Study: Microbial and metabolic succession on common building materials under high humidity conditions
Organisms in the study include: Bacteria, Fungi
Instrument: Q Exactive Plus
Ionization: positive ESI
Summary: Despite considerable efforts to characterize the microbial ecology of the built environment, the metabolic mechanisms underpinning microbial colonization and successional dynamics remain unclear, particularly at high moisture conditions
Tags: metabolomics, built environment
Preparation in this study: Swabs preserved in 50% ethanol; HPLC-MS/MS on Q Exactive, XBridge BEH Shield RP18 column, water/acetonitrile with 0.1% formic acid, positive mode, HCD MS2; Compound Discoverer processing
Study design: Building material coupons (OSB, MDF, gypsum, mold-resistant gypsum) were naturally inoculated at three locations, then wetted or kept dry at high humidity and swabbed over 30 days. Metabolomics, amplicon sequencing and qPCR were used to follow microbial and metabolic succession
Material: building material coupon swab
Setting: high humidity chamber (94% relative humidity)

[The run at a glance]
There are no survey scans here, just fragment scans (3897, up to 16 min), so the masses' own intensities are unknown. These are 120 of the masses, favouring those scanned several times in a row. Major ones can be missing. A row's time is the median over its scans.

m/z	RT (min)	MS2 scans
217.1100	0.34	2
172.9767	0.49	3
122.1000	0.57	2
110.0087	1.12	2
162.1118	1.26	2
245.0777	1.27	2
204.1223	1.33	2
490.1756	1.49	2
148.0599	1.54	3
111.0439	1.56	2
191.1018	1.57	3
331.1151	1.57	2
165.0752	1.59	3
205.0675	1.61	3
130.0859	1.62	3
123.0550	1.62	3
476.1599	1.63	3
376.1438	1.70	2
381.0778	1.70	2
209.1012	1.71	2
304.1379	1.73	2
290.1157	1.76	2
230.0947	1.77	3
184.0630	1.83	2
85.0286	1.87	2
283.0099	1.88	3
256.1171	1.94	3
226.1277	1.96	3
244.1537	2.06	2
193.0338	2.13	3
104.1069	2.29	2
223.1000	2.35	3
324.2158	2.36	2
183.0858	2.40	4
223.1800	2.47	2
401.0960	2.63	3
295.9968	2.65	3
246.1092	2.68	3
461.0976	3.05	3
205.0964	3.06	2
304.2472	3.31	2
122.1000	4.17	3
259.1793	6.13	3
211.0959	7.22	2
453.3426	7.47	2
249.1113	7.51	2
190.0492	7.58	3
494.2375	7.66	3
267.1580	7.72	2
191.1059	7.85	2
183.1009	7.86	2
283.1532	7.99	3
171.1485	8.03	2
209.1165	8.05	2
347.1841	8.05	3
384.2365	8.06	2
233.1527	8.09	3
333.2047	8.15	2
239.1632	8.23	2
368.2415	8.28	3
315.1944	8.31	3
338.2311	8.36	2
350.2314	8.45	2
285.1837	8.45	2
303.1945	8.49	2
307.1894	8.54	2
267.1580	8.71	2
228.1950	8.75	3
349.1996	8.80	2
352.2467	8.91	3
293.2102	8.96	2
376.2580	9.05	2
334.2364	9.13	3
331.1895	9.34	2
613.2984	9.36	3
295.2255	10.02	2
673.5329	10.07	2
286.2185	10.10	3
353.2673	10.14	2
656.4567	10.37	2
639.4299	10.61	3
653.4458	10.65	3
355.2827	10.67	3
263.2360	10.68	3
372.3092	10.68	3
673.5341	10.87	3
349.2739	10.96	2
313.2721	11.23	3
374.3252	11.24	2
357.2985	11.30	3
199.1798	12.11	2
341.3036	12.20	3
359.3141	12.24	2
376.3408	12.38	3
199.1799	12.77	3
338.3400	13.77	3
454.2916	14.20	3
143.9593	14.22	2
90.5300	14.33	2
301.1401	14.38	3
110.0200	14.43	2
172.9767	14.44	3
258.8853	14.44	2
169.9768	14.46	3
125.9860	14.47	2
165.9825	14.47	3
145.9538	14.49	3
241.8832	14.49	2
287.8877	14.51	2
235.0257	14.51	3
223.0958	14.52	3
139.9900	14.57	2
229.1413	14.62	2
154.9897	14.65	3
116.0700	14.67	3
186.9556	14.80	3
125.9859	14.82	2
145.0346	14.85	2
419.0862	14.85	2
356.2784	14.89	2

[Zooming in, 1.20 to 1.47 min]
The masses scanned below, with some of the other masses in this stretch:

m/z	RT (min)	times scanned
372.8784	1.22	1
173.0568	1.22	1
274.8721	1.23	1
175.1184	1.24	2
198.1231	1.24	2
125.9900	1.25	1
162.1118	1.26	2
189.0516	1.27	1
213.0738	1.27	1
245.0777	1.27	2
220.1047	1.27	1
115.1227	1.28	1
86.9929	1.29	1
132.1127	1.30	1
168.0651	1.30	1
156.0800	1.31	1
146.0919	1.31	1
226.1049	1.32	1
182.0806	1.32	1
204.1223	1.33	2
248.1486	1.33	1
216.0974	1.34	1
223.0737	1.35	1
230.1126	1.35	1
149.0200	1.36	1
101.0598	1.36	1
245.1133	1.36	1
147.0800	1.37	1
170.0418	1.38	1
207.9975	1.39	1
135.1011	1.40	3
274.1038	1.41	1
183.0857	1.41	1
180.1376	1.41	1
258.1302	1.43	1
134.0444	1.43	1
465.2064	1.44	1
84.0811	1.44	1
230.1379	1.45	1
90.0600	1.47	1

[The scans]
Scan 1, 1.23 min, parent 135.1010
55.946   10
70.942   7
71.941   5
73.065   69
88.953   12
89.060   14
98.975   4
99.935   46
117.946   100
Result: Composition C6H15O3+; not identified further. Some main peaks are unassigned, so the spectrum may be mixed.

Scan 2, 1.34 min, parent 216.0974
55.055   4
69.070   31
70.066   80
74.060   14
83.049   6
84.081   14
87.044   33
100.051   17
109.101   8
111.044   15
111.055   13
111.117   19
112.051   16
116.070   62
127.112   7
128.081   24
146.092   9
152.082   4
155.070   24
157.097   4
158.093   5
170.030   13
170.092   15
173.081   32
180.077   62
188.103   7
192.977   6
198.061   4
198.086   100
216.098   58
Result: Composition C8H14N3O4+; not identified further. Confidence 0.99.
Assigned peaks:
- 216.098: precursor
- 198.086: C8H12N3O3+ loss of H2O
- 188.103: C7H14N3O3+ loss of CO
- 180.077: C8H10N3O2+ loss of 2 H2O
- 170.092: C7H12N3O2+ loss of CH2O2
- 157.097: C7H13N2O2+ loss of CHNO2
- 152.082: C7H10N3O+ loss of CH2O2 + H2O
- 146.092: C5H12N3O2+ loss of C3H2O2
- 128.081: C5H10N3O+ loss of C3H4O3
- 116.070: C5H10NO2+
- 112.051: C4H6N3O+
- 111.055: C5H7N2O+
- 111.044: C6H7O2+
- 100.051: C3H6N3O+
- 87.044: C4H7O2+
- 84.081: C5H10N+
- 83.049: C5H7O+
- 74.060: C3H8NO+
- 70.066: C4H8N+
- 69.070: C5H9+
- 55.055: C4H7+

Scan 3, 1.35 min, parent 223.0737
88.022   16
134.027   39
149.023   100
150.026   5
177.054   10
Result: Composition C7H15N2O4S+; not identified further. This scan alone may not settle the call. Some main peaks are unassigned, so the spectrum may be mixed.

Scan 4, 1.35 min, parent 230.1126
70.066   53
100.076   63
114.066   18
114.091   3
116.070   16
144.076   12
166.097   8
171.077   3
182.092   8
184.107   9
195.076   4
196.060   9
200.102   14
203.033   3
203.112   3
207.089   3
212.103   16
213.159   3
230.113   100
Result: Likely formula C9H15N3O4 ([M+H]+, ion C9H16N3O4+). Confidence 0.93.
Assigned peaks:
- 230.113: precursor
- 212.103: C9H14N3O3+ loss of H2O
- 200.102: C8H14N3O3+ loss of CH2O
- 195.076: C9H11N2O3+ loss of H2O + NH3
- 184.107: C8H14N3O2+ loss of CH2O2
- 182.092: C8H12N3O2+ loss of CH4O2
- 171.077: C7H11N2O3+ loss of C2H5NO
- 166.097: C8H12N3O+ loss of CH2O2 + H2O
- 144.076: C5H10N3O2+ loss of C4H6O2
- 116.070: C5H10NO2+
- 114.091: C6H12NO+
- 114.066: C4H8N3O+
- 100.076: C5H10NO+
- 70.066: C4H8N+

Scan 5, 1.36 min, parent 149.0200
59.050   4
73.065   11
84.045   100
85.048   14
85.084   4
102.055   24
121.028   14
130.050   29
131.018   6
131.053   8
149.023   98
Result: No confident match or formula.

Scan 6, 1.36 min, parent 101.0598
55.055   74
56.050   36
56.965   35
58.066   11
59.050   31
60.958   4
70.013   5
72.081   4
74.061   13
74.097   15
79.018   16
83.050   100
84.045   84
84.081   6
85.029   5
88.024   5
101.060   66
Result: Composition C5H9O2+; not identified further. This scan alone may not settle the call.

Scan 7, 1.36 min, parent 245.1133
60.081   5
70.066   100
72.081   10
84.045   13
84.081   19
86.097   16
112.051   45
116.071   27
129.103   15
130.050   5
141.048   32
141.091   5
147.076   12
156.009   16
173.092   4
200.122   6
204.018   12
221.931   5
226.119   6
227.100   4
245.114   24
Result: Likely formula C10H16N2O5 ([M+H]+, ion C10H17N2O5+). This scan alone may not settle the call. Confidence 0.81.
Ranked candidates for C10H16N2O5 [M+H]+:
- Prolylglutamic acid, O=C(O)CCC(NC(=O)C1CCCN1)C(=O)O, p=0.50
- something else, p=0.50
Assigned peaks:
- 245.114: precursor
- 173.092: C7H13N2O3+ loss of C3H4O2
- 147.076: C5H11N2O3+ loss of C5H6O2
- 141.091: C8H13O2+
- 130.050: C5H8NO3+
- 129.103: C6H13N2O+
- 116.071: C5H10NO2+
- 86.097: C5H12N+
- 84.081: C5H10N+
- 84.045: C4H6NO+
- 72.081: C4H10N+
- 70.066: C4H8N+
- 60.081: C3H10N+

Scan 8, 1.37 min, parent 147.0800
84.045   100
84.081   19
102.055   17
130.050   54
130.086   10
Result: Small ions: 84.081 C5H10N+. Often a marker: 84.081 (lysine or pipecolate immonium); isomers are possible.

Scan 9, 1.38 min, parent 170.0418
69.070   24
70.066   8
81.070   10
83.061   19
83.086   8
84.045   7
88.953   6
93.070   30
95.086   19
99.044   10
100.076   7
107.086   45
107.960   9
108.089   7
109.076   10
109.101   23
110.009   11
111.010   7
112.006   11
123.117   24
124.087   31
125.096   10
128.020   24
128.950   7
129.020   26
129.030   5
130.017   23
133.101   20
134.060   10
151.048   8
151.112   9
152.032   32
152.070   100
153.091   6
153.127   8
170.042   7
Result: Composition C5H9NNaO4+; not identified further. Another ion of the same compound would help confirm this. Some main peaks are unassigned, so the spectrum may be mixed.

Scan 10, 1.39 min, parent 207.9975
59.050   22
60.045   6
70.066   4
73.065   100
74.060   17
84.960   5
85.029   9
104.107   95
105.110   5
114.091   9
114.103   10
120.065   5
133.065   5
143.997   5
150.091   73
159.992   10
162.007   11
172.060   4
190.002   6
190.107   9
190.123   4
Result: No confident match or formula.

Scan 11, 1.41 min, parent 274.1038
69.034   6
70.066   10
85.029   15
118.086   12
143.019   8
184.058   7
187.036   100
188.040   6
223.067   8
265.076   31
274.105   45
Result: Ion formula probably C13H17NNaO4+. This scan alone may not settle the call. Confidence 0.72.
Ranked candidates for C13H17NO4 [M+Na]+:
- 2-hydroxy-3-methoxy-5-(morpholin-4-ylmethyl)benzaldehyde, COc1cc(CN2CCOCC2)cc(C=O)c1O, p=0.12
- something else, p=0.88
Assigned peaks:
- 274.105: precursor
- 187.036: C9H8NaO3+ loss of C4H9NO
- 184.058: C6H11NNaO4+ loss of C7H6
- 118.086: C5H12NO2+
- 85.029: C4H5O2+
- 70.066: C4H8N+
- 69.034: C4H5O+

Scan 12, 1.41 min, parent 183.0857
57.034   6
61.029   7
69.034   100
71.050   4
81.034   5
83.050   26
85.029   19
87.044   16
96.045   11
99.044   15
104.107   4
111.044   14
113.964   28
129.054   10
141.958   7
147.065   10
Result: Tentative: Mannitol (C6H14O6, [M+H]+), OCC(O)C(O)C(O)C(O)CO, or a close isomer. Class: Organooxygen compounds.
Assigned peaks:
- 147.065: C6H11O4+ loss of 2 H2O
- 129.054: C6H9O3+ loss of 3 H2O
- 111.044: C6H7O2+
- 99.044: C5H7O2+
- 87.044: C4H7O2+
- 85.029: C4H5O2+
- 83.050: C5H7O+
- 69.034: C4H5O+
- 61.029: C2H5O2+
- 57.034: C3H5O+

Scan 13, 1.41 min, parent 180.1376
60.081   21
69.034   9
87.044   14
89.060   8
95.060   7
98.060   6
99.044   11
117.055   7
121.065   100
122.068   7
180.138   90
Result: Composition C11H18NO+; not identified further. This scan alone may not settle the call. Confidence 0.98.
Ranked candidates for C11H18NO [M]+:
- benzyl-(2-hydroxyethyl)-dimethylazanium, C[N+](C)(CCO)Cc1ccccc1, p=0.17
- something else, p=0.83
Assigned peaks:
- 180.138: precursor
- 121.065: C8H9O+ loss of C3H9N
- 98.060: C5H8NO+ loss of C6H10
- 69.034: C4H5O+
- 60.081: C3H10N+

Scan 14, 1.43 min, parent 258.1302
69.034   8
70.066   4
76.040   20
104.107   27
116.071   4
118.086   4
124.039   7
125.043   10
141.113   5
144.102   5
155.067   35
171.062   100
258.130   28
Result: Small ions: 104.107 C5H14NO+, 76.040 C2H6NO2+. Often a marker: 104.107 (choline); isomers are possible.

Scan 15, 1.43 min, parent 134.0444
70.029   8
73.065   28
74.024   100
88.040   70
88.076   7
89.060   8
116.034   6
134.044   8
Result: Composition C4H8NO4+; not identified further. Confidence 1.00. Class: Carboxylic acids and derivatives.
Assigned peaks:
- 134.044: precursor
- 116.034: C4H6NO3+ loss of H2O
- 88.040: C3H6NO2+ loss of CH2O2
- 74.024: C2H4NO2+ loss of C2H4O2
- 70.029: C3H4NO+ loss of CH2O2 + H2O

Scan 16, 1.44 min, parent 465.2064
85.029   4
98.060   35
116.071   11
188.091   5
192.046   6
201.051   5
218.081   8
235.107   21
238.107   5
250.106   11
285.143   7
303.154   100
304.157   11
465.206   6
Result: Tentatively COC1=C(NC(CCC(N)=O)COC2OC(CO)C(O)C(O)C2O)CC(O)(CO)CC1=O or a related isomer (C19H32N2O11, [M+H]+). Confidence 0.52.
Ranked candidates for C19H32N2O11 [M+H]+:
- COC1=C(NC(CCC(N)=O)COC2OC(CO)C(O)C(O)C2O)CC(O)(CO)CC1=O, p=0.26
- COC1=C(NC(CCC(N)=O)COC2C(CO)OC(O)C(O)C2O)CC(O)(CO)CC1=O, p=0.13
- something else, p=0.61
Assigned peaks:
- 465.206: precursor
- 303.154: C13H23N2O6+
- 285.143: C13H21N2O5+
- 250.106: C13H16NO4+
- 238.107: C12H16NO4+
- 235.107: C12H15N2O3+
- 218.081: C12H12NO3+
- 201.051: C7H9N2O5+
- 188.091: C8H14NO4+
- 116.071: C5H10NO2+
- 98.060: C5H8NO+
- 85.029: C4H5O2+

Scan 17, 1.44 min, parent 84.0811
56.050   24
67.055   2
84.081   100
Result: Composition C5H10N+; not identified further. Confidence 0.91.
Ranked candidates for C5H9N [M+H]+:
- Pentanenitrile, CCCCC#N, p=0.29
- 2-methyl-3-methylideneazetidine, C=C1CNC1C, p=0.04
- something else, p=0.67
Assigned peaks:
- 84.081: precursor
- 67.055: C5H7+ loss of NH3
- 56.050: C3H6N+ loss of C2H4

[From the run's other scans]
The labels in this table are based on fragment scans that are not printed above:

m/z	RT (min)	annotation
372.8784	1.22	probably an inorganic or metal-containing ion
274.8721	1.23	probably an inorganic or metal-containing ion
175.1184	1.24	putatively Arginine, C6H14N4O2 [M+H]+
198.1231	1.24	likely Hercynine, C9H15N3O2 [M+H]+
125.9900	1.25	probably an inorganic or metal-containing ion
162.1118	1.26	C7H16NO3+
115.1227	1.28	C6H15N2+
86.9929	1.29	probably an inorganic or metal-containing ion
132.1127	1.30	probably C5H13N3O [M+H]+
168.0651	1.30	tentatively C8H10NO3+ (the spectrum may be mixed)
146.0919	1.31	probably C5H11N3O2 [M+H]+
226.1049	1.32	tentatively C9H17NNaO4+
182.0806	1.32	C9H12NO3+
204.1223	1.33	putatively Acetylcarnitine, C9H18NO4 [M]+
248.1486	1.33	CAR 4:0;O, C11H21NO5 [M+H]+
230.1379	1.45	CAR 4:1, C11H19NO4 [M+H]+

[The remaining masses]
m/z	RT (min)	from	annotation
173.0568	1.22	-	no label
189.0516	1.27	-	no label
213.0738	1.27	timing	probably [M+K]+ of the molecule that gives 175.1184 (putatively Arginine)
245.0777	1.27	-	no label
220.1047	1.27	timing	probably [M+Na]+ of the molecule that gives 198.1231 (likely Hercynine)
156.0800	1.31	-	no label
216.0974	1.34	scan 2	C8H14N3O4+
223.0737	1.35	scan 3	probably C7H15N2O4S+ (the spectrum may be mixed)
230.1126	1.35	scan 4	probably C9H15N3O4 [M+H]+
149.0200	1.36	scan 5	no label
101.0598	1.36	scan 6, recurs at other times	probably C5H9O2+ (perhaps background, or a peak's tail)
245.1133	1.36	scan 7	probably C10H16N2O5 [M+H]+
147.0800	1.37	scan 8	no label
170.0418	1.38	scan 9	probably C5H9NNaO4+ (the spectrum may be mixed)
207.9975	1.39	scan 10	no label
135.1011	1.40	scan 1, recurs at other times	probably C6H15O3+ (the spectrum may be mixed) (perhaps background, or a peak's tail)
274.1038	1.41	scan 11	tentatively C13H17NNaO4+
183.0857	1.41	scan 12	tentatively Mannitol or an isomer, C6H14O6 [M+H]+
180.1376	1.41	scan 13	probably C11H18NO+
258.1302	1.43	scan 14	no label
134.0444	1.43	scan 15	C4H8NO4+
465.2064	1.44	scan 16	tentatively COC1=C(NC(CCC(N)=O)COC2OC(CO)C(O)C(O)C2O)CC(O)(CO)CC1=O or an isomer, C19H32N2O11 [M+H]+
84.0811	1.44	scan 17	C5H10N+
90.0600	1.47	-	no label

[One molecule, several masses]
- At 1.24 min, 2 masses probably come from one molecule, putatively Arginine (C6H14N4O2): 175.1184 [M+H]+ and 213.0738 [M+K]+.
- At 1.24 min, 2 masses probably come from one molecule, likely Hercynine (C9H15N3O2): 198.1231 [M+H]+ and 220.1047 [M+Na]+.